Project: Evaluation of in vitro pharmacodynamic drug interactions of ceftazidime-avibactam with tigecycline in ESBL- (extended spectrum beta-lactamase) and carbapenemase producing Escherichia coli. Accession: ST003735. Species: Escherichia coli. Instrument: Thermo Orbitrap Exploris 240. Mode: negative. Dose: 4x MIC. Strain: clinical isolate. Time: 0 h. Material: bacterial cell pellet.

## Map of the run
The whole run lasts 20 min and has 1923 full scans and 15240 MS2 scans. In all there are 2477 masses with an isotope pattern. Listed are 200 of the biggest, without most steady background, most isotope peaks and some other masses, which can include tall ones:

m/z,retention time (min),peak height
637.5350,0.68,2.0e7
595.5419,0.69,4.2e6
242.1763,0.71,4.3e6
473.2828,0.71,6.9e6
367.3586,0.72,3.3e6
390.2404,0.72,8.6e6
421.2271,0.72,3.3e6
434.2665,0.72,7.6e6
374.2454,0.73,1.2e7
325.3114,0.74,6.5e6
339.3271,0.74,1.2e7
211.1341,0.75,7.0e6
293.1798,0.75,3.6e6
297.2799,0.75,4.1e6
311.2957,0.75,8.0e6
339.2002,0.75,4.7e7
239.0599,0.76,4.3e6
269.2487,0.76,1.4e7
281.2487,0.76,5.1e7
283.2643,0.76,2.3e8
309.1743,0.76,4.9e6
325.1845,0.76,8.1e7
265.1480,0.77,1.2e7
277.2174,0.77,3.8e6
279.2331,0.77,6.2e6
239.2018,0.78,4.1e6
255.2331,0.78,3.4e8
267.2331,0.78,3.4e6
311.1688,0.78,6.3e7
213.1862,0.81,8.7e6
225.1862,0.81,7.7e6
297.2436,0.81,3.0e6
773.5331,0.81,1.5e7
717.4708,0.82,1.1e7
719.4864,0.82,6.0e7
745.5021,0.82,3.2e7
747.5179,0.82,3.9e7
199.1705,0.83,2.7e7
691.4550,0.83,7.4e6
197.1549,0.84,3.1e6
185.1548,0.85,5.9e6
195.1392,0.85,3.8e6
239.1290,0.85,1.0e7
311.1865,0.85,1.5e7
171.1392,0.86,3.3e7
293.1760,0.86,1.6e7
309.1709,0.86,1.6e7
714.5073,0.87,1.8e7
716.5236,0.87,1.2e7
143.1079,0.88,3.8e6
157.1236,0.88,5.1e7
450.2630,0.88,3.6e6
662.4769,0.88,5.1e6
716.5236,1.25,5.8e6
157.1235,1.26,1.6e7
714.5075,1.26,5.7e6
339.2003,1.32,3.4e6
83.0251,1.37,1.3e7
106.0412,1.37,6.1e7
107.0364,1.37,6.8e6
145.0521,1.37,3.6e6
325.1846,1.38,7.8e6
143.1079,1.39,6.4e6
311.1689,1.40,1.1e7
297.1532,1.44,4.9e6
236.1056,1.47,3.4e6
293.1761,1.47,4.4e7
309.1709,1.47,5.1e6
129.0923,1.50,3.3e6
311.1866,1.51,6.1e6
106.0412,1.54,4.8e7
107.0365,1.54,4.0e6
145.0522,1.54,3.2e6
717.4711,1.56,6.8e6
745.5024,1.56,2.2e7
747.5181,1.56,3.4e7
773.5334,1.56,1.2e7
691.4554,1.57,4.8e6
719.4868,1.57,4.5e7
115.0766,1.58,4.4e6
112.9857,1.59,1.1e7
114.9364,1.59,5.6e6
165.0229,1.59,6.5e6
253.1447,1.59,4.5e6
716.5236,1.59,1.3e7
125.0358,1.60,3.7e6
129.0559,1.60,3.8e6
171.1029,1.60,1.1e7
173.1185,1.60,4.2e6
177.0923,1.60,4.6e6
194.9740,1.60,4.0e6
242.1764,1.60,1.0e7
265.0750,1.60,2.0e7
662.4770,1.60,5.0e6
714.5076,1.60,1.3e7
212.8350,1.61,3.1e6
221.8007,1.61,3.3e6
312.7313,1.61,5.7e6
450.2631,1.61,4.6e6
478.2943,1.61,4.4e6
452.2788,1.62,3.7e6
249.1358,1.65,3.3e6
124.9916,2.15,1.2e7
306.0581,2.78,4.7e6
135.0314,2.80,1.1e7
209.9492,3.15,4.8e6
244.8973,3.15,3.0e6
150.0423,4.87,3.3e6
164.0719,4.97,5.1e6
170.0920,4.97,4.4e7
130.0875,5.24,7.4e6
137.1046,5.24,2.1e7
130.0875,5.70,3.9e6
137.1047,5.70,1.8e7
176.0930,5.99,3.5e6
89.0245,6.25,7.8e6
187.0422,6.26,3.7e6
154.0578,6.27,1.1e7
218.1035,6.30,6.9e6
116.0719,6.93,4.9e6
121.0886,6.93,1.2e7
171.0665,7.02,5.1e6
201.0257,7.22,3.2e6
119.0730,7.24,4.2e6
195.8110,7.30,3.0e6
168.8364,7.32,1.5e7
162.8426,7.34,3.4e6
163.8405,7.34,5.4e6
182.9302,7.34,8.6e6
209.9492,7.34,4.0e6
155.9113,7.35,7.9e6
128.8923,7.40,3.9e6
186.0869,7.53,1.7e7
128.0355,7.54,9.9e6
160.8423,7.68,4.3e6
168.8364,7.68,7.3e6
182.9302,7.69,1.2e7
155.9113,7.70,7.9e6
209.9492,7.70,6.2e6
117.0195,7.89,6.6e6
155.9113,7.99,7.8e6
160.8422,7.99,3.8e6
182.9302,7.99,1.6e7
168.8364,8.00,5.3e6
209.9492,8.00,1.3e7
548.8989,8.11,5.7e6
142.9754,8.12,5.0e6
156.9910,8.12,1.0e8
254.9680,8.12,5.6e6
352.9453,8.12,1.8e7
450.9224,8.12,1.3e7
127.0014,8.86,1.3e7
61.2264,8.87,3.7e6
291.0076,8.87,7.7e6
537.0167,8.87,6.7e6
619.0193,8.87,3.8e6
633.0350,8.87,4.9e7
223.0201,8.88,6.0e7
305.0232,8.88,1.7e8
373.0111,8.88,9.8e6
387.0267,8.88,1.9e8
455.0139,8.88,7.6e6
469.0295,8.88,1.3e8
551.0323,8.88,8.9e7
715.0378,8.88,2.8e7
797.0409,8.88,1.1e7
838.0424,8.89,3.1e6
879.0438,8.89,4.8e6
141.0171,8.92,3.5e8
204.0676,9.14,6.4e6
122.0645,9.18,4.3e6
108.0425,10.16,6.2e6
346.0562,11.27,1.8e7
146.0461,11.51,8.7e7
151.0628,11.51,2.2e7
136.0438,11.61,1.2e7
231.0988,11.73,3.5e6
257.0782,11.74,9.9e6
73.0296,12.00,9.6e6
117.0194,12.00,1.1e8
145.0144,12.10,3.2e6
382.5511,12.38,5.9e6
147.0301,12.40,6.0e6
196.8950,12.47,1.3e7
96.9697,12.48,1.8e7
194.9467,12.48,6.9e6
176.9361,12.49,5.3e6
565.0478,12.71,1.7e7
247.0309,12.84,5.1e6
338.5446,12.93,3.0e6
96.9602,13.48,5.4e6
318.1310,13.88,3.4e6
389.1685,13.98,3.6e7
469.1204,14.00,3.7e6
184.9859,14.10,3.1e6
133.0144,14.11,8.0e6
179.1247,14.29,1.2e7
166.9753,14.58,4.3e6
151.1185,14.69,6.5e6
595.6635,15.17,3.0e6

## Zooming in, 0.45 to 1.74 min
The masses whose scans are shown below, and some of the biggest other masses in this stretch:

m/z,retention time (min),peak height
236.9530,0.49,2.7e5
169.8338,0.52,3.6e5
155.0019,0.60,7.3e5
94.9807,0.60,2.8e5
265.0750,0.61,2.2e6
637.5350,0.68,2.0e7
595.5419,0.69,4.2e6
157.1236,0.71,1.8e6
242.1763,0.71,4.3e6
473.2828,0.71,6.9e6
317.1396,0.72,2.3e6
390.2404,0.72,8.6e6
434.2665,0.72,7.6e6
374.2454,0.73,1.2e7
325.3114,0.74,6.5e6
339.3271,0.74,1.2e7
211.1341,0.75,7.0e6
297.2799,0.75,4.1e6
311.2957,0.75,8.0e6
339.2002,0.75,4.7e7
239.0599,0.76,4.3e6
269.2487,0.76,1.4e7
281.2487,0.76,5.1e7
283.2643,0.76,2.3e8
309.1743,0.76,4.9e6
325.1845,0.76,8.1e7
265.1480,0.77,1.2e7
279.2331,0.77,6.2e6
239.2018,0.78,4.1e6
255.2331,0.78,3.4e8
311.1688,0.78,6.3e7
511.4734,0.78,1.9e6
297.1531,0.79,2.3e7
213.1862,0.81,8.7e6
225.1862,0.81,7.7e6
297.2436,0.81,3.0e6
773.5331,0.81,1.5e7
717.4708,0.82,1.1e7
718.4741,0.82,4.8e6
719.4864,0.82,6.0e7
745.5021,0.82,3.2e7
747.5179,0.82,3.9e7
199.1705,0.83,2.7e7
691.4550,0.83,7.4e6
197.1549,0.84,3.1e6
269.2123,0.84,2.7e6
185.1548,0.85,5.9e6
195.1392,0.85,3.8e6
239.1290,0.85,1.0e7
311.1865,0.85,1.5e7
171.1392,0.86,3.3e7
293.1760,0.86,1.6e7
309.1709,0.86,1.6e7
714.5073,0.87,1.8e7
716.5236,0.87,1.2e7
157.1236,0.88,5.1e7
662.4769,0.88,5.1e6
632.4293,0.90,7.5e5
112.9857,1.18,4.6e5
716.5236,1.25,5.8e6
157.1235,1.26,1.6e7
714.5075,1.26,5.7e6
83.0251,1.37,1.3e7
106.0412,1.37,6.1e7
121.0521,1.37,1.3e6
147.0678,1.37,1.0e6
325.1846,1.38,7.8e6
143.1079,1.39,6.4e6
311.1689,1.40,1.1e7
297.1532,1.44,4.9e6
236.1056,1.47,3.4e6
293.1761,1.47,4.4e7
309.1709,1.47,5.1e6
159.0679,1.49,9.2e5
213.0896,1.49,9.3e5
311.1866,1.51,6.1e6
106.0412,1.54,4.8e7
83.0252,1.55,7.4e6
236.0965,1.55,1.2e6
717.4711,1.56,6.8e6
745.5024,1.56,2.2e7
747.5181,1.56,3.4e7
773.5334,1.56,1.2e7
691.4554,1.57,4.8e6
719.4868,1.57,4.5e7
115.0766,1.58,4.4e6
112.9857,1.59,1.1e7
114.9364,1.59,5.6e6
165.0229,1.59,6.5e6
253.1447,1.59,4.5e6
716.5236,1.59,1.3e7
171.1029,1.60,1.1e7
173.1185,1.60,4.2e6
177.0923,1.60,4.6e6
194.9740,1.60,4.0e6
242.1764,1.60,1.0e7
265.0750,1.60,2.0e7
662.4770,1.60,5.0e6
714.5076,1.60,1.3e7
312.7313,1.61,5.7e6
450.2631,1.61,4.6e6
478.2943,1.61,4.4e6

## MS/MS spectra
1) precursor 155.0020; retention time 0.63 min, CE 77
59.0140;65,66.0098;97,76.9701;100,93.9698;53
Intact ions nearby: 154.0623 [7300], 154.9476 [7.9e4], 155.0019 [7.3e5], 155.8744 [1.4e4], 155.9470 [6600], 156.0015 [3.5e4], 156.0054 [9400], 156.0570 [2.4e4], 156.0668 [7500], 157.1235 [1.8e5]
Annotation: Best ion formula, uncertain: C3H7O5S-. A better scan would help confirm this. Estimated probability 0.87.
Ranked candidates for C3H8O5S [M-H]-:
  methyl 2,2-dihydroxyethanesulfonate, COS(=O)(=O)CC(O)O (0.08)
  2-hydroxypropan-2-yl hydrogen sulfate, CC(C)(O)OS(=O)(=O)O (0.04)
  2,3-dihydroxypropyl hydrogen sulfite, O=S(O)OCC(O)CO (0.03)
  none of these (0.85)

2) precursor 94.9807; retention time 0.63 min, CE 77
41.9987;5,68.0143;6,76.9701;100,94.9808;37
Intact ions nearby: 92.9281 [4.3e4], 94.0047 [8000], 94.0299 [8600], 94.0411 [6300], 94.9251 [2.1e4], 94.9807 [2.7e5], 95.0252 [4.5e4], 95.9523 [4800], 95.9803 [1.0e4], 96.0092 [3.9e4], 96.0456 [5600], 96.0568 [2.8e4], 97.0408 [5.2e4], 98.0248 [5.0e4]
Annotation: Mass differences fit H2O to 76.9701. Ion CH3O3S-, likely [M-H]- of CH4O3S; structure open. A better scan would help confirm this. Estimated probability 0.71.
Ranked candidates for CH4O3S [M-H]-:
  Methanesulfonic acid, CS(=O)(=O)O (0.29)
  C=S(=O)(O)O (0.05)
  hydroxymethanesulfinic acid, O=S(O)CO (0.03)
  none of these (0.63)

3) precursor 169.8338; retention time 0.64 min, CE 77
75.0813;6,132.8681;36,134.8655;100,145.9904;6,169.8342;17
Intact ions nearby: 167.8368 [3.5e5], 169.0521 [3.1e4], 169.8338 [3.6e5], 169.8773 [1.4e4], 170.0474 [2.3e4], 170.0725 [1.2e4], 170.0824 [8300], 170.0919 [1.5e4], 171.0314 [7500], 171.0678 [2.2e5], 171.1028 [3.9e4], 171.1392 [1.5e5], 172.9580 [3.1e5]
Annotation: Likely inorganic or metal-containing ion. A better scan would help confirm this. Estimated probability 0.78.

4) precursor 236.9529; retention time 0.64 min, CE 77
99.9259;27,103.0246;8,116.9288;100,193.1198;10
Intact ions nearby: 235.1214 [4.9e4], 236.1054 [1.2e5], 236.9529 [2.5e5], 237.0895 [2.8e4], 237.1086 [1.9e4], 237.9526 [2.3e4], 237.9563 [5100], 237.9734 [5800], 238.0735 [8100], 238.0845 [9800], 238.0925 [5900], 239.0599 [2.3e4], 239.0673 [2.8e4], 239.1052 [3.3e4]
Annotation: Likely inorganic or metal-containing ion. A better scan would help confirm this. Estimated probability 0.78.

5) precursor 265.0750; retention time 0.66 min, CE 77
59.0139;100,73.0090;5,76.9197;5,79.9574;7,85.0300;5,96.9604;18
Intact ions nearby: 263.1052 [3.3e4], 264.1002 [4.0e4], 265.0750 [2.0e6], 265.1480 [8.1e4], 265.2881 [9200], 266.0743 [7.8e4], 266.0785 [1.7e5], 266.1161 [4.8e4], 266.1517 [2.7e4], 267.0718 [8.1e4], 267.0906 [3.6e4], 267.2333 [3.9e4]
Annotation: Best ion formula, uncertain: C10H17O6S-. A better scan would help confirm this. Estimated probability 0.83.

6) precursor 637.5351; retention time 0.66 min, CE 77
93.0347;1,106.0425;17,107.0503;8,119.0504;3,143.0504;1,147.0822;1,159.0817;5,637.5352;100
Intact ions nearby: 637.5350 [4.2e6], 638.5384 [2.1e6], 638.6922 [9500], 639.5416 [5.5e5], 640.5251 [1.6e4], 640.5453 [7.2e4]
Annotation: Likely 2-octaprenylphenol, CC(C)=CCCC(C)=CCCC(C)=CCCC(C)=CCCC(C)=CCCC(C)=CCCC(C)=CCCC(C)=CCc1ccccc1O (C46H70O, [M-H]-). Estimated probability 0.72. Class: Prenol lipids.
Ranked candidates for C46H70O [M-H]-:
  2-octaprenylphenol, CC(C)=CCCC(C)=CCCC(C)=CCCC(C)=CCCC(C)=CCCC(C)=CCCC(C)=CCCC(C)=CCc1ccccc1O (0.72)
  none of these (0.28)

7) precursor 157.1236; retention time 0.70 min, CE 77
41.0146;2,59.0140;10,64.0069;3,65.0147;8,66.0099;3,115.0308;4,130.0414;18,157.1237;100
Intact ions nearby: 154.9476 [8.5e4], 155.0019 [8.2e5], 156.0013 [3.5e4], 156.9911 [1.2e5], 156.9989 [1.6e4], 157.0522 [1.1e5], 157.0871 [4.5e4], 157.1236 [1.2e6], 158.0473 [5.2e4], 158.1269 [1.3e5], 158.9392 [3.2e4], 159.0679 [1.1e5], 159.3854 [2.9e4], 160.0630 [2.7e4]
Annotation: Ion C9H17O2-, likely [M-H]- of C9H18O2; structure open.

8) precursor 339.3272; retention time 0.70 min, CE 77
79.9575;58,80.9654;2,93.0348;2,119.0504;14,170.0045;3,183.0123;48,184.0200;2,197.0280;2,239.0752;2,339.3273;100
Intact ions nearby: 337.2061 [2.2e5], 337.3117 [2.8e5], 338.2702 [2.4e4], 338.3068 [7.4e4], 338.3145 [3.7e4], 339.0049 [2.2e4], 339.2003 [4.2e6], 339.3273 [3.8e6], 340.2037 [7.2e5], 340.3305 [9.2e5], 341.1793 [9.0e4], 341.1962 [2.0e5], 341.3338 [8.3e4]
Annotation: Best ion formula, uncertain: C22H43O2-. Possibly formed in the source. The spectrum may be mixed.

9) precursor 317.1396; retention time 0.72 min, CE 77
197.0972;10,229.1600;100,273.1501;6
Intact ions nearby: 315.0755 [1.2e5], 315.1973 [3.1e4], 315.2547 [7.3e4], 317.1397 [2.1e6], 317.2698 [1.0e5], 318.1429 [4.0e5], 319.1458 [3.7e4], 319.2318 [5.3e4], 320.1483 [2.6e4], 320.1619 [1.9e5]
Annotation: Ion C18H21O5-, likely [M-H]- of C18H22O5; structure open. Estimated probability 0.78.

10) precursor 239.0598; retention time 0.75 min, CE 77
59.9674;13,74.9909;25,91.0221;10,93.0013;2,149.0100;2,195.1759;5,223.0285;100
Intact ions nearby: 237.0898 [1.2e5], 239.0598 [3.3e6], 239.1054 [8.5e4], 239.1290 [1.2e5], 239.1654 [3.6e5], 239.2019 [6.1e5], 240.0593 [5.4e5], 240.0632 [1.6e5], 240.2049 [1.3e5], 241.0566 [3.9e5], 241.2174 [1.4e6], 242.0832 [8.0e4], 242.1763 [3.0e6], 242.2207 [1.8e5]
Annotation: Formula only (level 4): C8H16O6S, [M-H]-.

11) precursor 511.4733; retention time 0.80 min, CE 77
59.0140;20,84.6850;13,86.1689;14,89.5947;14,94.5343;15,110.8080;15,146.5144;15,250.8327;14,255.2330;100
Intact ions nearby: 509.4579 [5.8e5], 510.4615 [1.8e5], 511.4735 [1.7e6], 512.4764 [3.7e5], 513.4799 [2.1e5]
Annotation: Composition C32H63O4-; not identified further. Estimated probability 0.97.

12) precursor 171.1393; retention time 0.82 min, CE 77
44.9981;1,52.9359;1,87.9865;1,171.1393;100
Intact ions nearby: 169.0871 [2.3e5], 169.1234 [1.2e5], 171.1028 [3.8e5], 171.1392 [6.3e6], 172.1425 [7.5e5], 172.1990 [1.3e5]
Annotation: Ion C10H19O2-, likely [M-H]- of C10H20O2; structure open.

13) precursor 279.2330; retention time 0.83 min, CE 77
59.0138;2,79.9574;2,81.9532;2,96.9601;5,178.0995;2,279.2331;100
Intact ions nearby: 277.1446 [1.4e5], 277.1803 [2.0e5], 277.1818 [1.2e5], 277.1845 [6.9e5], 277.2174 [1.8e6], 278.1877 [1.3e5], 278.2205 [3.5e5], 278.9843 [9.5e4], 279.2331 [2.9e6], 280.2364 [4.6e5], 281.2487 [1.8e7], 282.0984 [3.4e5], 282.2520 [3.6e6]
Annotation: Best ion formula, uncertain: C18H31O2-. A better scan would help confirm this.

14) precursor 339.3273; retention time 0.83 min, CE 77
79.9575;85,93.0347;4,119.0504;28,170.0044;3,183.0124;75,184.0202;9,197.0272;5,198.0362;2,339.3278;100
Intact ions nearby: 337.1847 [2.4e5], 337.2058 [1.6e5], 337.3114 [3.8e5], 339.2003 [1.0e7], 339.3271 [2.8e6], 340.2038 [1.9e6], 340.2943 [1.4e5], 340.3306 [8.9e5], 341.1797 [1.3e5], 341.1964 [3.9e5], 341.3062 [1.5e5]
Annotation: Best ion formula, uncertain: C22H43O2-. The spectrum may be mixed.

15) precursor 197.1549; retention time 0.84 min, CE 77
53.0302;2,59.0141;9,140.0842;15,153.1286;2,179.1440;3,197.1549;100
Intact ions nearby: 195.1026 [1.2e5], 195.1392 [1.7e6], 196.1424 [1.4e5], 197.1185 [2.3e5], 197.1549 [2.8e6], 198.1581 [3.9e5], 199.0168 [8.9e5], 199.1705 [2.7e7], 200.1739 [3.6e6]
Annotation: Composition C12H21O2-; not identified further. Estimated probability 1.00.

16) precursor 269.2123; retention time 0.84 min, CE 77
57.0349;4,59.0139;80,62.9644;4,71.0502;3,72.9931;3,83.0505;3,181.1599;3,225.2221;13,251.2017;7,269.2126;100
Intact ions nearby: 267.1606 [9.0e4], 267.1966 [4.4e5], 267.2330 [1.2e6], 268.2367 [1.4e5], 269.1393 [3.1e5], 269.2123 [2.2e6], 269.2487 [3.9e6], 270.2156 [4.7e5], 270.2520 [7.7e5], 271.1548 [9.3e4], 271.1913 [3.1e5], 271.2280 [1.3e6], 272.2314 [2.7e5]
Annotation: Composition C16H29O3-; not identified further. Possibly formed in the source. Estimated probability 0.99.

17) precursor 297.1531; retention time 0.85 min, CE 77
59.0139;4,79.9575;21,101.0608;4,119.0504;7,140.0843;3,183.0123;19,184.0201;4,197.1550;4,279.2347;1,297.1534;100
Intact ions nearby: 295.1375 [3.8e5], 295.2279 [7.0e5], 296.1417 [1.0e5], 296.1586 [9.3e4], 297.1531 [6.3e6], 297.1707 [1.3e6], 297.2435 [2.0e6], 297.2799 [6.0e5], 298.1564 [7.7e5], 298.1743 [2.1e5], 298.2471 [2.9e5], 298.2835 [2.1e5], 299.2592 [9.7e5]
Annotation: [M-H]- of C16H26O3S; a weak lead is 4-decan-3-ylbenzenesulfonic acid, CCCCCCCC(CC)c1ccc(S(=O)(=O)O)cc1 or something close to it. Estimated probability 0.50.
Ranked candidates for C16H26O3S [M-H]-:
  4-decan-3-ylbenzenesulfonic acid, CCCCCCCC(CC)c1ccc(S(=O)(=O)O)cc1 (0.26)
  4-decan-5-ylbenzenesulfonic acid, CCCCCC(CCCC)c1ccc(S(=O)(=O)O)cc1 (0.13)
  C10-LAS, CCCCCCC(CCC)c1ccc(S(=O)(=O)O)cc1 (0.10)
  4-decan-2-ylbenzenesulfonic acid, CCCCCCCCC(C)c1ccc(S(=O)(=O)O)cc1 (0.09)
  none of these (0.42)

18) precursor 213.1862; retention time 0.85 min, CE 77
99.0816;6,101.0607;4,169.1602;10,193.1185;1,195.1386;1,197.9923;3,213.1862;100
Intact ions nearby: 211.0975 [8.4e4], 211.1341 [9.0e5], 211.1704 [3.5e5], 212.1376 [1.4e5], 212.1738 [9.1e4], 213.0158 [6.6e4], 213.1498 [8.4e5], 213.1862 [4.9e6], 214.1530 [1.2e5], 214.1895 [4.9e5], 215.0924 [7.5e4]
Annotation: Ion C13H25O2-, likely [M-H]- of C13H26O2; structure open. Estimated probability 0.98.

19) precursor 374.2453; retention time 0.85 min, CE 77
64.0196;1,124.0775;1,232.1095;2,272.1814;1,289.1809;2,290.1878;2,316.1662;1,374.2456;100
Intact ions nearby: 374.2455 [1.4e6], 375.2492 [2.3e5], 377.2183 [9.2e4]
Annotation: Tentatively CC(C)(C)C(=O)Nc1cc(NC(=O)C(C)(C)C)cc(NC(=O)C(C)(C)C)c1 (C21H33N3O3, [M-H]-). Estimated probability 0.54.
Ranked candidates for C21H33N3O3 [M-H]-:
  CC(C)(C)C(=O)Nc1cc(NC(=O)C(C)(C)C)cc(NC(=O)C(C)(C)C)c1 (0.54)
  none of these (0.46)

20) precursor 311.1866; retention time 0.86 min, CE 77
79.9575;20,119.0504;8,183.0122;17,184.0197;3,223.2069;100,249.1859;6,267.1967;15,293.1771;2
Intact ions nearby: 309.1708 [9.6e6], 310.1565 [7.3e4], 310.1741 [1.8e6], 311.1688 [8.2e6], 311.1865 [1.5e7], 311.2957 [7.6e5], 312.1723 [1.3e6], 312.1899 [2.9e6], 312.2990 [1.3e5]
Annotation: Ion C17H27O5-, likely [M-H]- of C17H28O5; structure open. Estimated probability 0.96.
Ranked candidates for C17H28O5 [M-H]-:
  11-(2-hydroxy-3,4-dimethyl-5-oxofuran-2-yl)undecanoic acid, CC1=C(C)C(O)(CCCCCCCCCCC(=O)O)OC1=O (0.30)
  COC(C)(C)CCCC(C)CC=C(C(=O)O)C(C)=CC(=O)O (0.07)
  none of these (0.63)

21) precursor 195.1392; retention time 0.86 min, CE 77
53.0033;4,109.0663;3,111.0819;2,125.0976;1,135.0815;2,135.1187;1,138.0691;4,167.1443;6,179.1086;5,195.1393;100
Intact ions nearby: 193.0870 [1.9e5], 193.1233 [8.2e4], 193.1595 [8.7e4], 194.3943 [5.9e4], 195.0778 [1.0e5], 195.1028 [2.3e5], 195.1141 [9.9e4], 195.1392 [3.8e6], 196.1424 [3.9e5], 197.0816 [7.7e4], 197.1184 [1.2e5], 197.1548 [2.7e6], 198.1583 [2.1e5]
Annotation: Composition C12H19O2-; not identified further. Estimated probability 0.99.

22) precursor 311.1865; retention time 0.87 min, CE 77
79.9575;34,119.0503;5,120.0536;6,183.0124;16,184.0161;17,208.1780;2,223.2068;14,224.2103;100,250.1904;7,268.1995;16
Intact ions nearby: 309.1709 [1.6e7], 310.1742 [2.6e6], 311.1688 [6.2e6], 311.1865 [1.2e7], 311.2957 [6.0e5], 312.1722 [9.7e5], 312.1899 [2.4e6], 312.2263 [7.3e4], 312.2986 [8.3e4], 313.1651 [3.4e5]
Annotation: Composition C17H27O5-; not identified further. A better scan would help confirm this. Some main peaks are unassigned, so the spectrum may be mixed.

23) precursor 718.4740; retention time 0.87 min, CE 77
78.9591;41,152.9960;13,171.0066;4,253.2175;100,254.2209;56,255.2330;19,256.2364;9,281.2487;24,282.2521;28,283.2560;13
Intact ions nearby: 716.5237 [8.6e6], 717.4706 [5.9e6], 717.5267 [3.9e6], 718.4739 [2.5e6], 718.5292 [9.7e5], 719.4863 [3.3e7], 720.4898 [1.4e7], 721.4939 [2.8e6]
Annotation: Best ion formula, uncertain: C38H70O10P-.

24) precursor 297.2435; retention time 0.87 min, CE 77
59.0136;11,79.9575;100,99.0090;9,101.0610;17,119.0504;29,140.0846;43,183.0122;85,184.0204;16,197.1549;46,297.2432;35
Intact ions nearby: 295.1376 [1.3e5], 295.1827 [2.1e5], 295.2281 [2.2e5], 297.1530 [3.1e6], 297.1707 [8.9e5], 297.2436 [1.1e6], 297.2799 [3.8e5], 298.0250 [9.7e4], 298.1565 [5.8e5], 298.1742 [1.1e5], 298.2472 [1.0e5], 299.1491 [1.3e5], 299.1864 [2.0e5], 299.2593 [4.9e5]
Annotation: Ion C18H33O3-, likely [M-H]- of C18H34O3; structure open. The spectrum may be mixed.

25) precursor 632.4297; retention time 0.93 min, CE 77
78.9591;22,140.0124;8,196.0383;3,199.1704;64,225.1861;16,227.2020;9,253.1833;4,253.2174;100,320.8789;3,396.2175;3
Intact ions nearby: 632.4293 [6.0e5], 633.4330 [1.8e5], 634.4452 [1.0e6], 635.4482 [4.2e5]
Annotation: Lipid: PE 12:0_16:1 (C33H64NO8P, [M-H]-).

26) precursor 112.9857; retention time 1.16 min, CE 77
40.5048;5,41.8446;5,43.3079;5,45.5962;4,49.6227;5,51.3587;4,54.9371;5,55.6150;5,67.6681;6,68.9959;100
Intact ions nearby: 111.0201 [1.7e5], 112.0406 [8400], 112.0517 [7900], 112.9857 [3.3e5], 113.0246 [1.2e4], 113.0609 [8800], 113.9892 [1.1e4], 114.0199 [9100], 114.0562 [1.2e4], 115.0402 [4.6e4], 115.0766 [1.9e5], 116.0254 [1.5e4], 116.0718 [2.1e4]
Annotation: Mass differences fit CO2 to 68.9959. Likely Trifluoroacetic acid, O=C(O)C(F)(F)F (C2HF3O2, [M-H]-). A better scan would help confirm this. Estimated probability 0.77.
Ranked candidates for C2HF3O2 [M-H]-:
  Trifluoroacetic acid, O=C(O)C(F)(F)F (0.77)
  none of these (0.23)

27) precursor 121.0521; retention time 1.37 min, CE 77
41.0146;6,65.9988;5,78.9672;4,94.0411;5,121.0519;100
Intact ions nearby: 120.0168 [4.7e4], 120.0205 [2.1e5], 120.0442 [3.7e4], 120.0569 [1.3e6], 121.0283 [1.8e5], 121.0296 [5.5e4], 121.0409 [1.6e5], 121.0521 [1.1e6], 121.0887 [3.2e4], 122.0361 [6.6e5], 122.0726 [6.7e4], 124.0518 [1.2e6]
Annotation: Ion C5H5N4-, likely [M-H]- of C5H6N4; structure open. Estimated probability 0.91.

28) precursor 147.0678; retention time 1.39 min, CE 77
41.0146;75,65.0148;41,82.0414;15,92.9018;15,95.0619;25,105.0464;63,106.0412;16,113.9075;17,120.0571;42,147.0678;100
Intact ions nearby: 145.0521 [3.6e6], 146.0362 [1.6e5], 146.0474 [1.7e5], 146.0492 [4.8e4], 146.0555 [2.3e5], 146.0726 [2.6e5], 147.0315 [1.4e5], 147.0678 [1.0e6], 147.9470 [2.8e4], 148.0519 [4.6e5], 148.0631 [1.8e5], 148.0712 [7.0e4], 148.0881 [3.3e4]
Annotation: Mass differences fit HCN to 120.0571. Composition C7H7N4-; not identified further. A better scan would help confirm this. Estimated probability 0.97.

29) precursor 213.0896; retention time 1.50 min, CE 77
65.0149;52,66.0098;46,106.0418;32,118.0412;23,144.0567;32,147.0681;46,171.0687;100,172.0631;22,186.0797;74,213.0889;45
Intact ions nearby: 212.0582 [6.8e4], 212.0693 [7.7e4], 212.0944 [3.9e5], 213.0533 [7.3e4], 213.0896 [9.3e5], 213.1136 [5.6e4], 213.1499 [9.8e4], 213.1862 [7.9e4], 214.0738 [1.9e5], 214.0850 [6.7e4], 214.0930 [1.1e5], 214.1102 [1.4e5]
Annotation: Ion C10H9N6-, likely [M-H]- of C10H10N6; structure open. Estimated probability 0.90.

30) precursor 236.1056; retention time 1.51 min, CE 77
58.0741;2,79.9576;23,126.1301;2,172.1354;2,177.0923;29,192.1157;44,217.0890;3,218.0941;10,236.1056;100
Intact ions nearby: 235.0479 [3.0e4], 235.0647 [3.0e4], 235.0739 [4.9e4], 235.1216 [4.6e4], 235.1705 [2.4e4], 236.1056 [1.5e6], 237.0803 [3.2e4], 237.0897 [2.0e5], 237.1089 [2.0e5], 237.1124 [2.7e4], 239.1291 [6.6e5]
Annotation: Mass differences fit H2O to 218.0941, CO2 to 192.1157. No confident formula. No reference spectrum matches.

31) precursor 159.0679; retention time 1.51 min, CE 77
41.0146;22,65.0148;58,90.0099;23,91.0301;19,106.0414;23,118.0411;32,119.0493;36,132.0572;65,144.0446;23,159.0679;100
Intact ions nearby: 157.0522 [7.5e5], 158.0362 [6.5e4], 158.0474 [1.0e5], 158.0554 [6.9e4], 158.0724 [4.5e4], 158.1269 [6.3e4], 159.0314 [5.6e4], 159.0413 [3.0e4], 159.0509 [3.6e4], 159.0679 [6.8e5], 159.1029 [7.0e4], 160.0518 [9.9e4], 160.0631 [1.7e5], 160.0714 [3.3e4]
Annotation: Composition C8H7N4-; not identified further. Estimated probability 1.00.

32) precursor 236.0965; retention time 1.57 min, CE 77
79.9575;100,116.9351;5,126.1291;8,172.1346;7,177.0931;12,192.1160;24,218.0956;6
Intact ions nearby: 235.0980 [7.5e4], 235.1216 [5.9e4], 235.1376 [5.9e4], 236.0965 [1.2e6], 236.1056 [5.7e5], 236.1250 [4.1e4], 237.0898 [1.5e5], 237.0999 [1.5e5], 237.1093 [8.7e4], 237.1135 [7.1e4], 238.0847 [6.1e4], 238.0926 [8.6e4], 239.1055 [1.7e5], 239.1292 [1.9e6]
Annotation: Ion C9H18NO4S-, likely [M-H]- of C9H19NO4S; structure open. Estimated probability 0.96.
Ranked candidates for C9H19NO4S [M-H]-:
  (dibutylamino)-oxomethanesulfonic acid, CCCCN(CCCC)C(=O)S(=O)(=O)O (0.11)
  none of these (0.89)

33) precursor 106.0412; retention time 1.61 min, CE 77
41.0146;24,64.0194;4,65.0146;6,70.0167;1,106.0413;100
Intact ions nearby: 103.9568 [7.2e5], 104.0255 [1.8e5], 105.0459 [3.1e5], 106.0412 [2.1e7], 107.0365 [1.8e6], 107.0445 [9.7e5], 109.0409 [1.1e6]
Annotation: Ion C5H4N3-, likely [M-H]- of C5H5N3; structure open. Estimated probability 0.90.
Ranked candidates for C5H5N3 [M-H]-:
  5-ethynyl-1H-imidazol-2-amine, C#Cc1cnc(N)[nH]1 (0.11)
  CC(CC#N)=NC#N (in silico) (0.04)
  none of these (0.85)

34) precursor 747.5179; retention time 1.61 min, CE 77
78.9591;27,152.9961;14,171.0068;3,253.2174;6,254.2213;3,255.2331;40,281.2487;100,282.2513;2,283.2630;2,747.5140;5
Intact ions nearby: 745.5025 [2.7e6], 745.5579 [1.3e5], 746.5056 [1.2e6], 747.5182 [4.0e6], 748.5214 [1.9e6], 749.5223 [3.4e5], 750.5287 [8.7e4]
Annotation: Lipid: PG 16:0_18:1 (C40H77O10P, [M-H]-).

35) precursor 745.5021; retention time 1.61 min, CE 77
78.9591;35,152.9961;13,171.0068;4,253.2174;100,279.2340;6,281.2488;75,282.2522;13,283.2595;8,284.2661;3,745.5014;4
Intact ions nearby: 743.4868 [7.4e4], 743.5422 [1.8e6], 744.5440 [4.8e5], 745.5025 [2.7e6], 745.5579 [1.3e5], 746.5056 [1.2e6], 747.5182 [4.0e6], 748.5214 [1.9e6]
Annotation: The fragments point to phosphatidylglycerol (or its isomer BMP): PG 16:1_18:1, C40H75O10P, [M-H]-. Double-bond positions are not determined.

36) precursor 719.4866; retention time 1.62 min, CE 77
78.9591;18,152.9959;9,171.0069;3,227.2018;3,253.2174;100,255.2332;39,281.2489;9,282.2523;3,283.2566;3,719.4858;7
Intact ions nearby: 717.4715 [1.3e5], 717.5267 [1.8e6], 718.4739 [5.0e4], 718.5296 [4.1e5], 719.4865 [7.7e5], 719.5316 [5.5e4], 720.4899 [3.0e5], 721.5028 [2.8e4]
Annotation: [M-H]- of PG 16:0_16:1, C38H73O10P (rule-based lipid annotation).

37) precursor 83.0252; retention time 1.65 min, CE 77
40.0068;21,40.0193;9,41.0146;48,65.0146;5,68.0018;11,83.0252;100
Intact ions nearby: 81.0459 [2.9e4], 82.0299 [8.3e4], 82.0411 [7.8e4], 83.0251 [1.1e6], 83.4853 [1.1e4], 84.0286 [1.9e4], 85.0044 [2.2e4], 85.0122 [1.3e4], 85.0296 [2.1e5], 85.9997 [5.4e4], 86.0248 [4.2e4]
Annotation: Ion C3H3N2O-, likely [M-H]- of C3H4N2O; structure open. Estimated probability 0.97.
Ranked candidates for C3H4N2O [M-H]-:
  N-cyanoacetamide, CC(=O)NC#N (0.43)
  none of these (0.57)

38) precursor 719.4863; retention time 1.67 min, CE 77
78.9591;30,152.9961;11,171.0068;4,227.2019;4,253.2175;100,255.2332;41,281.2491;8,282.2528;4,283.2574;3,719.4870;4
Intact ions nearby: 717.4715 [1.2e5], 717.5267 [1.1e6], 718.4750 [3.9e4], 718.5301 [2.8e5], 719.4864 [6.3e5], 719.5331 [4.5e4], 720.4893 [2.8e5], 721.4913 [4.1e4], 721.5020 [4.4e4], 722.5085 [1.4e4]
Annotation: [M-H]- of PG 16:0_16:1, C38H73O10P (rule-based lipid annotation).

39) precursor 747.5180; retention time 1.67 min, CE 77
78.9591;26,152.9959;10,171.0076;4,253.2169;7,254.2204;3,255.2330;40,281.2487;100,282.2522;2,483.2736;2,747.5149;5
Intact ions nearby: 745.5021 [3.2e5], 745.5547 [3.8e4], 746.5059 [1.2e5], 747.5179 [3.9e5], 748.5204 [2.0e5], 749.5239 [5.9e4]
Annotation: PG 16:0_18:1, C40H77O10P, [M-H]-; phosphatidylglycerol (or its isomer BMP) by its class-specific fragments.

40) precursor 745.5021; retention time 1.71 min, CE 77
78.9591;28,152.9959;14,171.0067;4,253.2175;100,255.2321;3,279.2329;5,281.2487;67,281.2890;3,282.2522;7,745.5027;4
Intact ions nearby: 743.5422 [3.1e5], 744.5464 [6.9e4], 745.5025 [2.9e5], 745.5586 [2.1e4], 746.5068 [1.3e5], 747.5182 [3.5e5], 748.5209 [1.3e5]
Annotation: Level 3: PG 16:1_18:1 | C40H75O10P | [M-H]-.

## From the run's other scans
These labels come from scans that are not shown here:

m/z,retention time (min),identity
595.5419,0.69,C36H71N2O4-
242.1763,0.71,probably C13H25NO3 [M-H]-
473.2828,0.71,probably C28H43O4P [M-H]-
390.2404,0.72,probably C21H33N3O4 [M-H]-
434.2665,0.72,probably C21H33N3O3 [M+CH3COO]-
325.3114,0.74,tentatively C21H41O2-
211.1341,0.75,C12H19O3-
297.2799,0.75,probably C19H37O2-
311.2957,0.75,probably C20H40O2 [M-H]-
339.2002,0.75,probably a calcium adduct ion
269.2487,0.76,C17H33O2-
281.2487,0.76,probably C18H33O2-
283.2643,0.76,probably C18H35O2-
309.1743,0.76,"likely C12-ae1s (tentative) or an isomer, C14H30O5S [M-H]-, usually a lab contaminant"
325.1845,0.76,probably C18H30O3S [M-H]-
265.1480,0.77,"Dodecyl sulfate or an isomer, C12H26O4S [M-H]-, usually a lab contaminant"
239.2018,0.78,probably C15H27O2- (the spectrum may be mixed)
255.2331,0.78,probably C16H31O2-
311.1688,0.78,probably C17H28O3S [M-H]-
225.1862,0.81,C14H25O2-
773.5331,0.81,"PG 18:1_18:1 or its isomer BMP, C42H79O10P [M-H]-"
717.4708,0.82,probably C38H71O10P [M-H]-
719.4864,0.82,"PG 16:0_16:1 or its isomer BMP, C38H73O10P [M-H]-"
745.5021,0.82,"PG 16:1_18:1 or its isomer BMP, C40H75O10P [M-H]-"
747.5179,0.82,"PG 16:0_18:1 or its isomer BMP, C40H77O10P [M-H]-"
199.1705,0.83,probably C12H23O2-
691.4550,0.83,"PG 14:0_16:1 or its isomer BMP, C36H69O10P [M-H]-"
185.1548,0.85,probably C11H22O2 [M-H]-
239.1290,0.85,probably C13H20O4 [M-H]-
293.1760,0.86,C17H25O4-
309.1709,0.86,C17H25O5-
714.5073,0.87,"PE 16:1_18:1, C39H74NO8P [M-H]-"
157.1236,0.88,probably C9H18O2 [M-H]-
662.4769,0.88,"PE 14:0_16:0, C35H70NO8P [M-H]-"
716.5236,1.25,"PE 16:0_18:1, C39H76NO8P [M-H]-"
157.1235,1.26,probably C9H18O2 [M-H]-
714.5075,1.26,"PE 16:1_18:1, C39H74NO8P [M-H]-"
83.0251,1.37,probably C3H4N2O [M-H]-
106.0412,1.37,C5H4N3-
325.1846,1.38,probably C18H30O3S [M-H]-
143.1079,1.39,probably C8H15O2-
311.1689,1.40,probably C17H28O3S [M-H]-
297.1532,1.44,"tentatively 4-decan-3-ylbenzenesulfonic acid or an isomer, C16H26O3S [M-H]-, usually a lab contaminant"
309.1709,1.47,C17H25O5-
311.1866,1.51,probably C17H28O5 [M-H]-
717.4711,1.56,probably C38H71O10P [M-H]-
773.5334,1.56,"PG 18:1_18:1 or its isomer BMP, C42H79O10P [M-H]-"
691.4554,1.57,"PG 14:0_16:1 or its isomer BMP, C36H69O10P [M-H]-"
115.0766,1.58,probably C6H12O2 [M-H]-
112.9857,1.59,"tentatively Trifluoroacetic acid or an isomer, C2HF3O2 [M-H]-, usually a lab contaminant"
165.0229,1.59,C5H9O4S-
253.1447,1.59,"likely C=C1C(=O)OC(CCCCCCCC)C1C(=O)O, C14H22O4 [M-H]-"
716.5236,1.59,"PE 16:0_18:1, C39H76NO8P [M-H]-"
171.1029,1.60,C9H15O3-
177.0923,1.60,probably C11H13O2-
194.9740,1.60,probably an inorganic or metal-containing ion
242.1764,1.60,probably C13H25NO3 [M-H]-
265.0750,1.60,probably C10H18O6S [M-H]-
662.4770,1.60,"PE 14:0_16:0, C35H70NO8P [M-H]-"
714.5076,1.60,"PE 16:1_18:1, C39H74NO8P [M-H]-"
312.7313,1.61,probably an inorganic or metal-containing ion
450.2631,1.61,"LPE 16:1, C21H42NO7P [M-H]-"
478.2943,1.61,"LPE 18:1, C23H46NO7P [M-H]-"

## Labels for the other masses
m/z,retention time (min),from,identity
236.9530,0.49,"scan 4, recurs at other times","probably an inorganic or metal-containing ion (perhaps background, or a peak's tail)"
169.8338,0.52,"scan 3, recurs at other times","probably an inorganic or metal-containing ion (perhaps background, or a peak's tail)"
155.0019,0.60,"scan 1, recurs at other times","tentatively C3H7O5S- (perhaps background, or a peak's tail)"
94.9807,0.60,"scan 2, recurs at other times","probably CH4O3S [M-H]- (perhaps background, or a peak's tail)"
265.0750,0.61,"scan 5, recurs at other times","tentatively C10H17O6S- (perhaps background, or a peak's tail)"
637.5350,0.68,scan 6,"likely 2-octaprenylphenol, C46H70O [M-H]-"
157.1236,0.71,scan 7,probably C9H18O2 [M-H]-
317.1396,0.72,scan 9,probably C18H22O5 [M-H]-
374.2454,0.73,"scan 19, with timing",probably [M-H]- of the molecule that gives 434.2665 (C21H33N3O3)
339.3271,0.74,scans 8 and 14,tentatively C22H43O2- (the spectrum may be mixed)
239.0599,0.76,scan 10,probably C8H16O6S [M-H]-
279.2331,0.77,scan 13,tentatively C18H31O2-
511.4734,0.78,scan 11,C32H63O4-
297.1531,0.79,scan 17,"tentatively 4-decan-3-ylbenzenesulfonic acid or an isomer, C16H26O3S [M-H]-, usually a lab contaminant"
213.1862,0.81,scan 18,probably C13H26O2 [M-H]-
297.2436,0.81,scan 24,probably C18H34O3 [M-H]- (the spectrum may be mixed)
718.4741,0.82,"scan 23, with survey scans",probably an isotope peak of 717.4708
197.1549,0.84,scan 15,C12H21O2-
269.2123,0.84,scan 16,C16H29O3-
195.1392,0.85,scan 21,C12H19O2-
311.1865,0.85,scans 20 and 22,probably C17H28O5 [M-H]-
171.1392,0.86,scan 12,probably C10H20O2 [M-H]-
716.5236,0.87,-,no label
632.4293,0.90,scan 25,"PE 12:0_16:1, C33H64NO8P [M-H]-"
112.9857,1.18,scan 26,"likely Trifluoroacetic acid, C2HF3O2 [M-H]-, usually a lab contaminant"
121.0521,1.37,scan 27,probably C5H6N4 [M-H]-
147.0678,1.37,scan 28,probably C7H7N4-
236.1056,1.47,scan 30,no label
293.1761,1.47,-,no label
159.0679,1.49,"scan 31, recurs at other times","C8H7N4- (perhaps background, or a peak's tail)"
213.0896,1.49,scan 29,probably C10H10N6 [M-H]-
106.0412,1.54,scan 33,probably C5H5N3 [M-H]-
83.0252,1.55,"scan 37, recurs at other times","probably C3H4N2O [M-H]- (perhaps background, or a peak's tail)"
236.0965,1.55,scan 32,probably C9H19NO4S [M-H]-
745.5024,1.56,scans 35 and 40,"PG 16:1_18:1 or its isomer BMP, C40H75O10P [M-H]-"
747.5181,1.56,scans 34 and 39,"PG 16:0_18:1 or its isomer BMP, C40H77O10P [M-H]-"
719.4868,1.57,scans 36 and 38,"PG 16:0_16:1 or its isomer BMP, C38H73O10P [M-H]-"
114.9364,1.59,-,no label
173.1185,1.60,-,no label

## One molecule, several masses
- At 0.72 min, 2 masses probably come from one molecule, C21H33N3O3: 434.2665 [M+CH3COO]- and 374.2454 [M-H]-.